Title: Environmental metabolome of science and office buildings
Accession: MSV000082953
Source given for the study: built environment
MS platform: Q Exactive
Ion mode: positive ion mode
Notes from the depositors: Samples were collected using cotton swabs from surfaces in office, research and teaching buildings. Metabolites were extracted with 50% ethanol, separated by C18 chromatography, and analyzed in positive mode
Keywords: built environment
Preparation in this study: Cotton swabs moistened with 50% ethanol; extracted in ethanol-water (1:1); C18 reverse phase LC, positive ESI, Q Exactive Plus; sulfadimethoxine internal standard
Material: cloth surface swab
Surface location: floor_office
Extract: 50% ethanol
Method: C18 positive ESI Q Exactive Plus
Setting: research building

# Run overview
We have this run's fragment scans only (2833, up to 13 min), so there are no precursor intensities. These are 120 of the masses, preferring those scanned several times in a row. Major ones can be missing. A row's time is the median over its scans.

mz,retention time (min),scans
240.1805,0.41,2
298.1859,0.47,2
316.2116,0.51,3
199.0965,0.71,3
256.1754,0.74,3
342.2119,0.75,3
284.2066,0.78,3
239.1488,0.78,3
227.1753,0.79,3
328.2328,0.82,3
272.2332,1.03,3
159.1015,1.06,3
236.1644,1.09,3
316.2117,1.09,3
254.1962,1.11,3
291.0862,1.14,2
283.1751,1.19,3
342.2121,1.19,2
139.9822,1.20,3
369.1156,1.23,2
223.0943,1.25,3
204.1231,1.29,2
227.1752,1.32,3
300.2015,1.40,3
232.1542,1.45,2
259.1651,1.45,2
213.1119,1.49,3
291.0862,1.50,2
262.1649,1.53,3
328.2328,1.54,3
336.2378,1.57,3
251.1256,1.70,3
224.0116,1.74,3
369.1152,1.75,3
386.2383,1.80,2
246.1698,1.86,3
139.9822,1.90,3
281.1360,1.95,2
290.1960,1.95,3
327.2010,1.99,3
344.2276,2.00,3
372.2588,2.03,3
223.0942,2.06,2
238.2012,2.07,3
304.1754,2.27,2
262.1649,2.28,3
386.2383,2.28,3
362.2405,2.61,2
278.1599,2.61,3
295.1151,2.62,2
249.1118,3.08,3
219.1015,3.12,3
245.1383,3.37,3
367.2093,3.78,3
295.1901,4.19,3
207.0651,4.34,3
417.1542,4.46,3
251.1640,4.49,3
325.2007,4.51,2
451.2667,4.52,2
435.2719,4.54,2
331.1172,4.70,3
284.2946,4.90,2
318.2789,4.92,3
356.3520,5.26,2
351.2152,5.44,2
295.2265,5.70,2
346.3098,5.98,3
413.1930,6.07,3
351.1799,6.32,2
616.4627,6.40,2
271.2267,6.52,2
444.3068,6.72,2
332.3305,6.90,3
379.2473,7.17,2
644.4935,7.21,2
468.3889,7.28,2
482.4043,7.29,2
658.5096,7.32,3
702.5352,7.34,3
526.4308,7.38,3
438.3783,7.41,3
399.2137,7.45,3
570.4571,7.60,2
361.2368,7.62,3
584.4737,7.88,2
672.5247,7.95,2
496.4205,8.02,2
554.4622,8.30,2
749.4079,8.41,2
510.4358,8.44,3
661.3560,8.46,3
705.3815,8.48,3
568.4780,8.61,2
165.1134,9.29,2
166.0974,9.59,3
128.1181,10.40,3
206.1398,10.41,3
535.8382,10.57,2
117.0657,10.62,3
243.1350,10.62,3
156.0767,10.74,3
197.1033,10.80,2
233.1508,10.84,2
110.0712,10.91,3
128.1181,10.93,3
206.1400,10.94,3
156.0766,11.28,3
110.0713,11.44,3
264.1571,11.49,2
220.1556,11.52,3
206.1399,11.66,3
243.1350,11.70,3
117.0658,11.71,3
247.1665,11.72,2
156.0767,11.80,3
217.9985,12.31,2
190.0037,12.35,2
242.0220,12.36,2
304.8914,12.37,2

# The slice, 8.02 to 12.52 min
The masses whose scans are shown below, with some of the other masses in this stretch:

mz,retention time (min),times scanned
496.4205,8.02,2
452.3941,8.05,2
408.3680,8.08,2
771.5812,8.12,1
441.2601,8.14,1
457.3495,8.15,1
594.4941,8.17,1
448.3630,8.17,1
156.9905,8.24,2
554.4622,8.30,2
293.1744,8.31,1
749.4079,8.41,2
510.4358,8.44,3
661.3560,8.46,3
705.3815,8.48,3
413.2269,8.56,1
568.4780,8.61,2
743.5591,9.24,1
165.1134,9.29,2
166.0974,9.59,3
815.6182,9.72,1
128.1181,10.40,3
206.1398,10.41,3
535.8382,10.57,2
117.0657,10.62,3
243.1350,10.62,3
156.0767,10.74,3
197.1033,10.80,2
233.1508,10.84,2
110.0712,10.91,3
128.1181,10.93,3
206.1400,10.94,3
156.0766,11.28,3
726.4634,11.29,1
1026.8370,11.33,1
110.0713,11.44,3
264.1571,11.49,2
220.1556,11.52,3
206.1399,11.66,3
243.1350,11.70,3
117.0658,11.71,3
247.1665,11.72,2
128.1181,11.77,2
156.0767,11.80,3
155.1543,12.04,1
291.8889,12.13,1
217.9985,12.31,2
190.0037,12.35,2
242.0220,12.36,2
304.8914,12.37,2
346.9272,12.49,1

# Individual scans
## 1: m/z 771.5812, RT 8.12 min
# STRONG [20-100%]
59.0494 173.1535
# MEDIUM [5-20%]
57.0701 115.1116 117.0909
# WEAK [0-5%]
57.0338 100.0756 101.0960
Ion formula probably C40H83O13+. Another ion of the same compound would help confirm this.
Peak formulas, by exact mass: 173.1535 = C10H21O2+; 117.0909 = C6H13O2+; 115.1116 = C7H15O+; 59.0494 = C3H7O+; 57.0701 = C4H9+

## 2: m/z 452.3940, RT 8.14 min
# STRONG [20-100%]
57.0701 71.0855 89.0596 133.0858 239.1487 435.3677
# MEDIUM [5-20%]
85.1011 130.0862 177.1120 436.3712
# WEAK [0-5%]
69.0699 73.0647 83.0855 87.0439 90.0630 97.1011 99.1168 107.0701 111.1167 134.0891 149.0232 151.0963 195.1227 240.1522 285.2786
[M+NH4]+ of C24H50O6; a weak lead is CCCCCCCCCCCCCCOCCOCCOCCOCCOCCO or something close to it. Class: Organooxygen compounds.
Peak formulas, by exact mass: 435.3677 = C24H51O6+ (NH3 lost); 239.1487 = C10H23O6+; 151.0963 = C6H15O4+; 97.1011 = C7H13+; 85.1011 = C6H13+; 73.0647 = C4H9O+; 71.0855 = C5H11+; 69.0699 = C5H9+; 57.0701 = C4H9+

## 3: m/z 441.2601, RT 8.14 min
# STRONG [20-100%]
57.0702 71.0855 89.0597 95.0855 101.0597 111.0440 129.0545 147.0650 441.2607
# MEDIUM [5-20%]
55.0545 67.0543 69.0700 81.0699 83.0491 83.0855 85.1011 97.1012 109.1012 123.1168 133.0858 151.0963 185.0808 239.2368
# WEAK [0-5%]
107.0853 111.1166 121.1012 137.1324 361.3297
Tentatively Triethylene glycol bis(2-ethylhexanoate), CCCCC(CC)C(=O)OCCOCCOCCOC(=O)C(CC)CCCC (C22H42O6, [M+K]+). Another ion of the same compound would help confirm this.
Peak formulas, by exact mass: 441.2607 = C22H42KO6+ (precursor); 239.2368 = C16H31O+; 185.0808 = C9H13O4+; 151.0963 = C6H15O4+; 147.0650 = C6H11O4+; 137.1324 = C10H17+; 129.0545 = C6H9O3+; 123.1168 = C9H15+; 121.1012 = C9H13+; 111.1166 = C8H15+; 111.0440 = C6H7O2+; 109.1012 = C8H13+; 107.0853 = C8H11+; 101.0597 = C5H9O2+; 97.1012 = C7H13+; 95.0855 = C7H11+; 85.1011 = C6H13+; 83.0855 = C6H11+; 83.0491 = C5H7O+; 81.0699 = C6H9+; 71.0855 = C5H11+; 69.0700 = C5H9+; 67.0543 = C5H7+; 57.0702 = C4H9+; 55.0545 = C4H7+

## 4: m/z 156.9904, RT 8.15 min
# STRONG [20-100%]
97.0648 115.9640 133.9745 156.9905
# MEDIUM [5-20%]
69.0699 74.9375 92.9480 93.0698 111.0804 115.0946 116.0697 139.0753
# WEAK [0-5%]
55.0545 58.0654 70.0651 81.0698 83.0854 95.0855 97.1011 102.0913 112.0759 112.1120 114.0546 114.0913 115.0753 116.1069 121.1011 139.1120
No confident formula. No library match.

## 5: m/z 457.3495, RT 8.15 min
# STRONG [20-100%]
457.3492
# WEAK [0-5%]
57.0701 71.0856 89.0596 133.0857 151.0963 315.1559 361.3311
[M+Na]+ of C24H50O6; a weak lead is CCCCCCCCCCCCCCOCCOCCOCCOCCOCCO or something close to it. Class: Organooxygen compounds. Another ion of the same compound would help confirm this.
Peak formulas, by exact mass: 457.3492 = C24H50NaO6+ (precursor); 361.3311 = C21H45O4+ (C3H5NaO2 lost); 151.0963 = C6H15O4+; 71.0856 = C5H11+; 57.0701 = C4H9+

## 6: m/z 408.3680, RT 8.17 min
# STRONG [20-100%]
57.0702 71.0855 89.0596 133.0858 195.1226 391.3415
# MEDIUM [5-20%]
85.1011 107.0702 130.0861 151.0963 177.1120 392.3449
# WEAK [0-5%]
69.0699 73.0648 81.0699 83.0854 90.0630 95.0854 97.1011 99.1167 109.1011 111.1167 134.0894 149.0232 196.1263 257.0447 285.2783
[M+NH4]+ of C22H46O5; a weak lead is 2-[2-[2-(2-tetradecoxyethoxy)ethoxy]ethoxy]ethanol, CCCCCCCCCCCCCCOCCOCCOCCOCCO or something close to it. Class: Organooxygen compounds.
Peak formulas, by exact mass: 391.3415 = C22H47O5+ (NH3 lost); 195.1226 = C8H19O5+; 151.0963 = C6H15O4+; 107.0702 = C4H11O3+; 85.1011 = C6H13+; 71.0855 = C5H11+; 69.0699 = C5H9+; 57.0702 = C4H9+

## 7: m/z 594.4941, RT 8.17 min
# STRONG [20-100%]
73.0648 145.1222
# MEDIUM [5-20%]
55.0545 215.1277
Ion formula probably C32H68NO8+.
Peak formulas, by exact mass: 215.1277 = C11H19O4+; 145.1222 = C8H17O2+; 73.0648 = C4H9O+; 55.0545 = C4H7+
Possible structures for C32H64O8 [M+NH4]+ (probability): 1,6,11,16,21,26,31,36-octaoxacyclotetracontane, C1CCOCCCCOCCCCOCCCCOCCCCOCCCCOCCCCOCCCCOC1: 32%; something else: 68%

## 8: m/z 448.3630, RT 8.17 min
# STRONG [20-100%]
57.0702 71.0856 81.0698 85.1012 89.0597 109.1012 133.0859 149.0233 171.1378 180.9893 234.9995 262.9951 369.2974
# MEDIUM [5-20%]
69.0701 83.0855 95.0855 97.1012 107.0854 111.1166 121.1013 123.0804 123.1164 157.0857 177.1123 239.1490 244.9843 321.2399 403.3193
Ion formula probably C24H50NO6+. Another ion of the same compound would help confirm this.
Peak formulas, by exact mass: 239.1490 = C10H23O6+; 171.1378 = C10H19O2+; 157.0857 = C8H13O3+; 123.1164 = C9H15+; 123.0804 = C8H11O+; 121.1013 = C9H13+; 111.1166 = C8H15+; 109.1012 = C8H13+; 107.0854 = C8H11+; 97.1012 = C7H13+; 95.0855 = C7H11+; 85.1012 = C6H13+; 83.0855 = C6H11+; 81.0698 = C6H9+; 71.0856 = C5H11+; 69.0701 = C5H9+; 57.0702 = C4H9+

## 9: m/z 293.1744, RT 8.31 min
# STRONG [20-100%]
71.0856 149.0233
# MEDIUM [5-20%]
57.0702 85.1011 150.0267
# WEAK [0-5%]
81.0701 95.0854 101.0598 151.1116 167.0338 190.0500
Likely formula C17H24O4 ([M+H]+, ion C17H25O4+). Class: Benzene and substituted derivatives.
Peak formulas, by exact mass: 167.0338 = C8H7O4+; 149.0233 = C8H5O3+; 85.1011 = C6H13+; 71.0856 = C5H11+; 57.0702 = C4H9+
Possible structures for C17H24O4 [M+H]+ (probability): monoisononyl phthalate, CC(C)CCCCCCOC(=O)c1ccccc1C(=O)O: 18%; 2-nonoxycarbonylbenzoic acid, CCCCCCCCCOC(=O)c1ccccc1C(=O)O: 17%; something else: 65%

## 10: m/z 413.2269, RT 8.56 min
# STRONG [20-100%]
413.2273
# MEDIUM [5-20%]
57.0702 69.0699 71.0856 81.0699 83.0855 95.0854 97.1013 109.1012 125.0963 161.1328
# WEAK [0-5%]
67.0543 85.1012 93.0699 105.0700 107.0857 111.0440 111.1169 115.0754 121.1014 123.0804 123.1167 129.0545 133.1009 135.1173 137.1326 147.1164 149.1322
By mass alone: 161.1328 C12H17+, 149.1322 C11H17+, 147.1164 C11H15+, 137.1326 C10H17+, 135.1173 C10H15+, 133.1009 C10H13+, 129.0545 C6H9O3+, 125.0963 C8H13O+, 123.1167 C9H15+, 123.0804 C8H11O+, 121.1014 C9H13+, 115.0754 C6H11O2+, 111.1169 C8H15+, 111.0440 C6H7O2+, 109.1012 C8H13+, 107.0857 C8H11+, 105.0700 C8H9+, 97.1013 C7H13+, 95.0854 C7H11+, 93.0699 C7H9+, 85.1012 C6H13+, 83.0855 C6H11+, 81.0699 C6H9+, 71.0856 C5H11+, 69.0699 C5H9+, 67.0543 C5H7+, 57.0702 C4H9+. Tentative formulas, best first: C20H33N2O7+ 0.11. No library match.

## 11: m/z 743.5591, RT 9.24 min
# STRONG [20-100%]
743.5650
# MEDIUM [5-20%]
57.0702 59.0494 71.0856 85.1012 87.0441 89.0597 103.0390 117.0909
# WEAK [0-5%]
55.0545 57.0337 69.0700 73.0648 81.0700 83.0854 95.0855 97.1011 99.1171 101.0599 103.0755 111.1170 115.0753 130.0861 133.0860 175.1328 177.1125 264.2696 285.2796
By mass alone: 133.0860 C6H13O3+, 130.0861 C6H12NO2+, 117.0909 C6H13O2+, 115.0753 C6H11O2+, 111.1170 C8H15+, 103.0755 C5H11O2+, 103.0390 C4H7O3+, 101.0599 C5H9O2+, 99.1171 C7H15+, 97.1011 C7H13+, 95.0855 C7H11+, 89.0597 C4H9O2+, 87.0441 C4H7O2+, 85.1012 C6H13+, 83.0854 C6H11+, 81.0700 C6H9+, 73.0648 C4H9O+, 71.0856 C5H11+, 69.0700 C5H9+, 59.0494 C3H7O+, 57.0702 C4H9+, 57.0337 C3H5O+, 55.0545 C4H7+. Often a marker: 133.0860 (polyethylene glycol unit), 89.0597 (polyethylene glycol unit); isomers are possible. No confident formula. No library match.

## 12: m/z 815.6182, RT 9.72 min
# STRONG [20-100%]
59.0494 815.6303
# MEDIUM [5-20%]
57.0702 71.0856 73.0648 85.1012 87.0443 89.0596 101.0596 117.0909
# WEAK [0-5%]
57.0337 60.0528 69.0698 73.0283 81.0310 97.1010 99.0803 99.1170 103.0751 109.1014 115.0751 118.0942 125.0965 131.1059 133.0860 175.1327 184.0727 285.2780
By mass alone: 133.0860 C6H13O3+, 117.0909 C6H13O2+, 115.0751 C6H11O2+, 103.0751 C5H11O2+, 101.0596 C5H9O2+, 89.0596 C4H9O2+, 87.0443 C4H7O2+, 85.1012 C6H13+, 73.0648 C4H9O+, 73.0283 C3H5O2+, 71.0856 C5H11+, 59.0494 C3H7O+, 57.0702 C4H9+, 57.0337 C3H5O+. Often a marker: 89.0596 (polyethylene glycol unit); isomers are possible. No confident formula. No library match.

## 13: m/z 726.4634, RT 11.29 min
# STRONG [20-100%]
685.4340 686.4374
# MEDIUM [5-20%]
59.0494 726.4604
By mass alone: 59.0494 C3H7O+. Tentative formulas, best first: C35H68NO14+ 0.45. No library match.

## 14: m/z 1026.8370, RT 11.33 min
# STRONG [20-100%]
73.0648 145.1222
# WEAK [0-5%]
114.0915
By mass alone: 145.1222 C8H17O2+, 73.0648 C4H9O+. No confident formula. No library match.

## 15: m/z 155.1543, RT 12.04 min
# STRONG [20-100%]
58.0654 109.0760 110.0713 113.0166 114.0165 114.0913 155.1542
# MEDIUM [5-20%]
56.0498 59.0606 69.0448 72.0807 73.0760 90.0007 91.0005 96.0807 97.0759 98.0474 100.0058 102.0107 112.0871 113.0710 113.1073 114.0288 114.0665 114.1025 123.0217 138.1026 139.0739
Precursor loses C3H6 to 113.1073. By mass alone: 113.1073 C6H13N2+, 97.0759 C5H9N2+, 96.0807 C6H10N+, 73.0760 C3H9N2+, 72.0807 C4H10N+, 69.0448 C3H5N2+, 59.0606 C2H7N2+, 58.0654 C3H8N+, 56.0498 C3H6N+. No confident formula. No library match.

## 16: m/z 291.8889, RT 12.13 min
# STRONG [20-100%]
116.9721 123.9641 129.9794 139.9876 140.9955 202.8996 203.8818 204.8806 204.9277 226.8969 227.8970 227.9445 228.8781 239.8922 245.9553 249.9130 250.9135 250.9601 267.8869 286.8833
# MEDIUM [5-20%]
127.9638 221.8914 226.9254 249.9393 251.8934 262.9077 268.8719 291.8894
Likely inorganic or metal-containing ion.

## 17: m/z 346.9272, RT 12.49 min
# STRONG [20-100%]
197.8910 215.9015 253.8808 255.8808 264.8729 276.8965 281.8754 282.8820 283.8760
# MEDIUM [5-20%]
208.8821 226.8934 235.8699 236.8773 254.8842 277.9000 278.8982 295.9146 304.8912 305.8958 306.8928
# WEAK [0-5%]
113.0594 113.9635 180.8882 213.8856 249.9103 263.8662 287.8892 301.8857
Likely inorganic or metal-containing ion.

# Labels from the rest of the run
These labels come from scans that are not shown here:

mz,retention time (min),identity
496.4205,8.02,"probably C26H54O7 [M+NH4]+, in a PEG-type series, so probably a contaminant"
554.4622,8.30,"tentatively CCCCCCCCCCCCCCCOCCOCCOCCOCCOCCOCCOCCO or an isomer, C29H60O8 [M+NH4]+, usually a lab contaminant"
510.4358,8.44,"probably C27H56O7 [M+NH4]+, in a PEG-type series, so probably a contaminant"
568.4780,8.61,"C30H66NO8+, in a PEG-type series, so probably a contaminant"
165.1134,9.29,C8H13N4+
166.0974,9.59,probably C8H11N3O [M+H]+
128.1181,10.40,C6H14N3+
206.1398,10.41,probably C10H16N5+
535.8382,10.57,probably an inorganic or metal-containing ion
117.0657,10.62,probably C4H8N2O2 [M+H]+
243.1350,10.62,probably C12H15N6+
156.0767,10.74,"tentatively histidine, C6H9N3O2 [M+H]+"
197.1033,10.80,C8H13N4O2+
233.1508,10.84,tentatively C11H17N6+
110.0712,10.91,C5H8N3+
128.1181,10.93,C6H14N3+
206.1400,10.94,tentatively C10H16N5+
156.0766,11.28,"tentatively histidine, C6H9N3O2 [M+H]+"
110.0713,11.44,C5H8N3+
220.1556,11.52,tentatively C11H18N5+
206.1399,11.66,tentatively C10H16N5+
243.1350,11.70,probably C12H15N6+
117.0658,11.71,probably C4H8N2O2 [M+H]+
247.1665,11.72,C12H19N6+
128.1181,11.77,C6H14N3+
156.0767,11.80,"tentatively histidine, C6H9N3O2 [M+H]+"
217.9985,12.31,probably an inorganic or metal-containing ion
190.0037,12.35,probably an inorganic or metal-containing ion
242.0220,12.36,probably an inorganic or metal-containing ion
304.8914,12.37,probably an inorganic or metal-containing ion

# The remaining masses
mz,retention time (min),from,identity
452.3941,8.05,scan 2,"tentatively CCCCCCCCCCCCCCOCCOCCOCCOCCOCCO or an isomer, C24H50O6 [M+NH4]+, usually a lab contaminant"
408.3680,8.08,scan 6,"tentatively 2-[2-[2-(2-tetradecoxyethoxy)ethoxy]ethoxy]ethanol or an isomer, C22H46O5 [M+NH4]+, usually a lab contaminant"
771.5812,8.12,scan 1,tentatively C40H83O13+
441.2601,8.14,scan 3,"tentatively Triethylene glycol bis(2-ethylhexanoate), C22H42O6 [M+K]+, usually a lab contaminant"
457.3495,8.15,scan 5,"tentatively CCCCCCCCCCCCCCOCCOCCOCCOCCOCCO or an isomer, C24H50O6 [M+Na]+, usually a lab contaminant"
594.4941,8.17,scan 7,tentatively C32H68NO8+
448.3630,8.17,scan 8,tentatively C24H50NO6+
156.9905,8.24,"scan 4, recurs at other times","no label (perhaps background, or a peak's tail)"
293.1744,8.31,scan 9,probably C17H24O4 [M+H]+
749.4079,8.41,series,"probably a PEG-type polymer or detergent, in a series with steps of C2H4O"
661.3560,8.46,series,"probably a PEG-type polymer or detergent, in a series with steps of C2H4O"
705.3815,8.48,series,"probably a PEG-type polymer or detergent, in a series with steps of C2H4O"
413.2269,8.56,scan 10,no label
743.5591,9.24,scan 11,no label
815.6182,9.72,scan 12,no label
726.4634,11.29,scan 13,no label
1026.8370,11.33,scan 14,no label
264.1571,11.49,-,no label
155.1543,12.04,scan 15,no label
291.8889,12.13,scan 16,probably an inorganic or metal-containing ion
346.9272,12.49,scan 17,probably an inorganic or metal-containing ion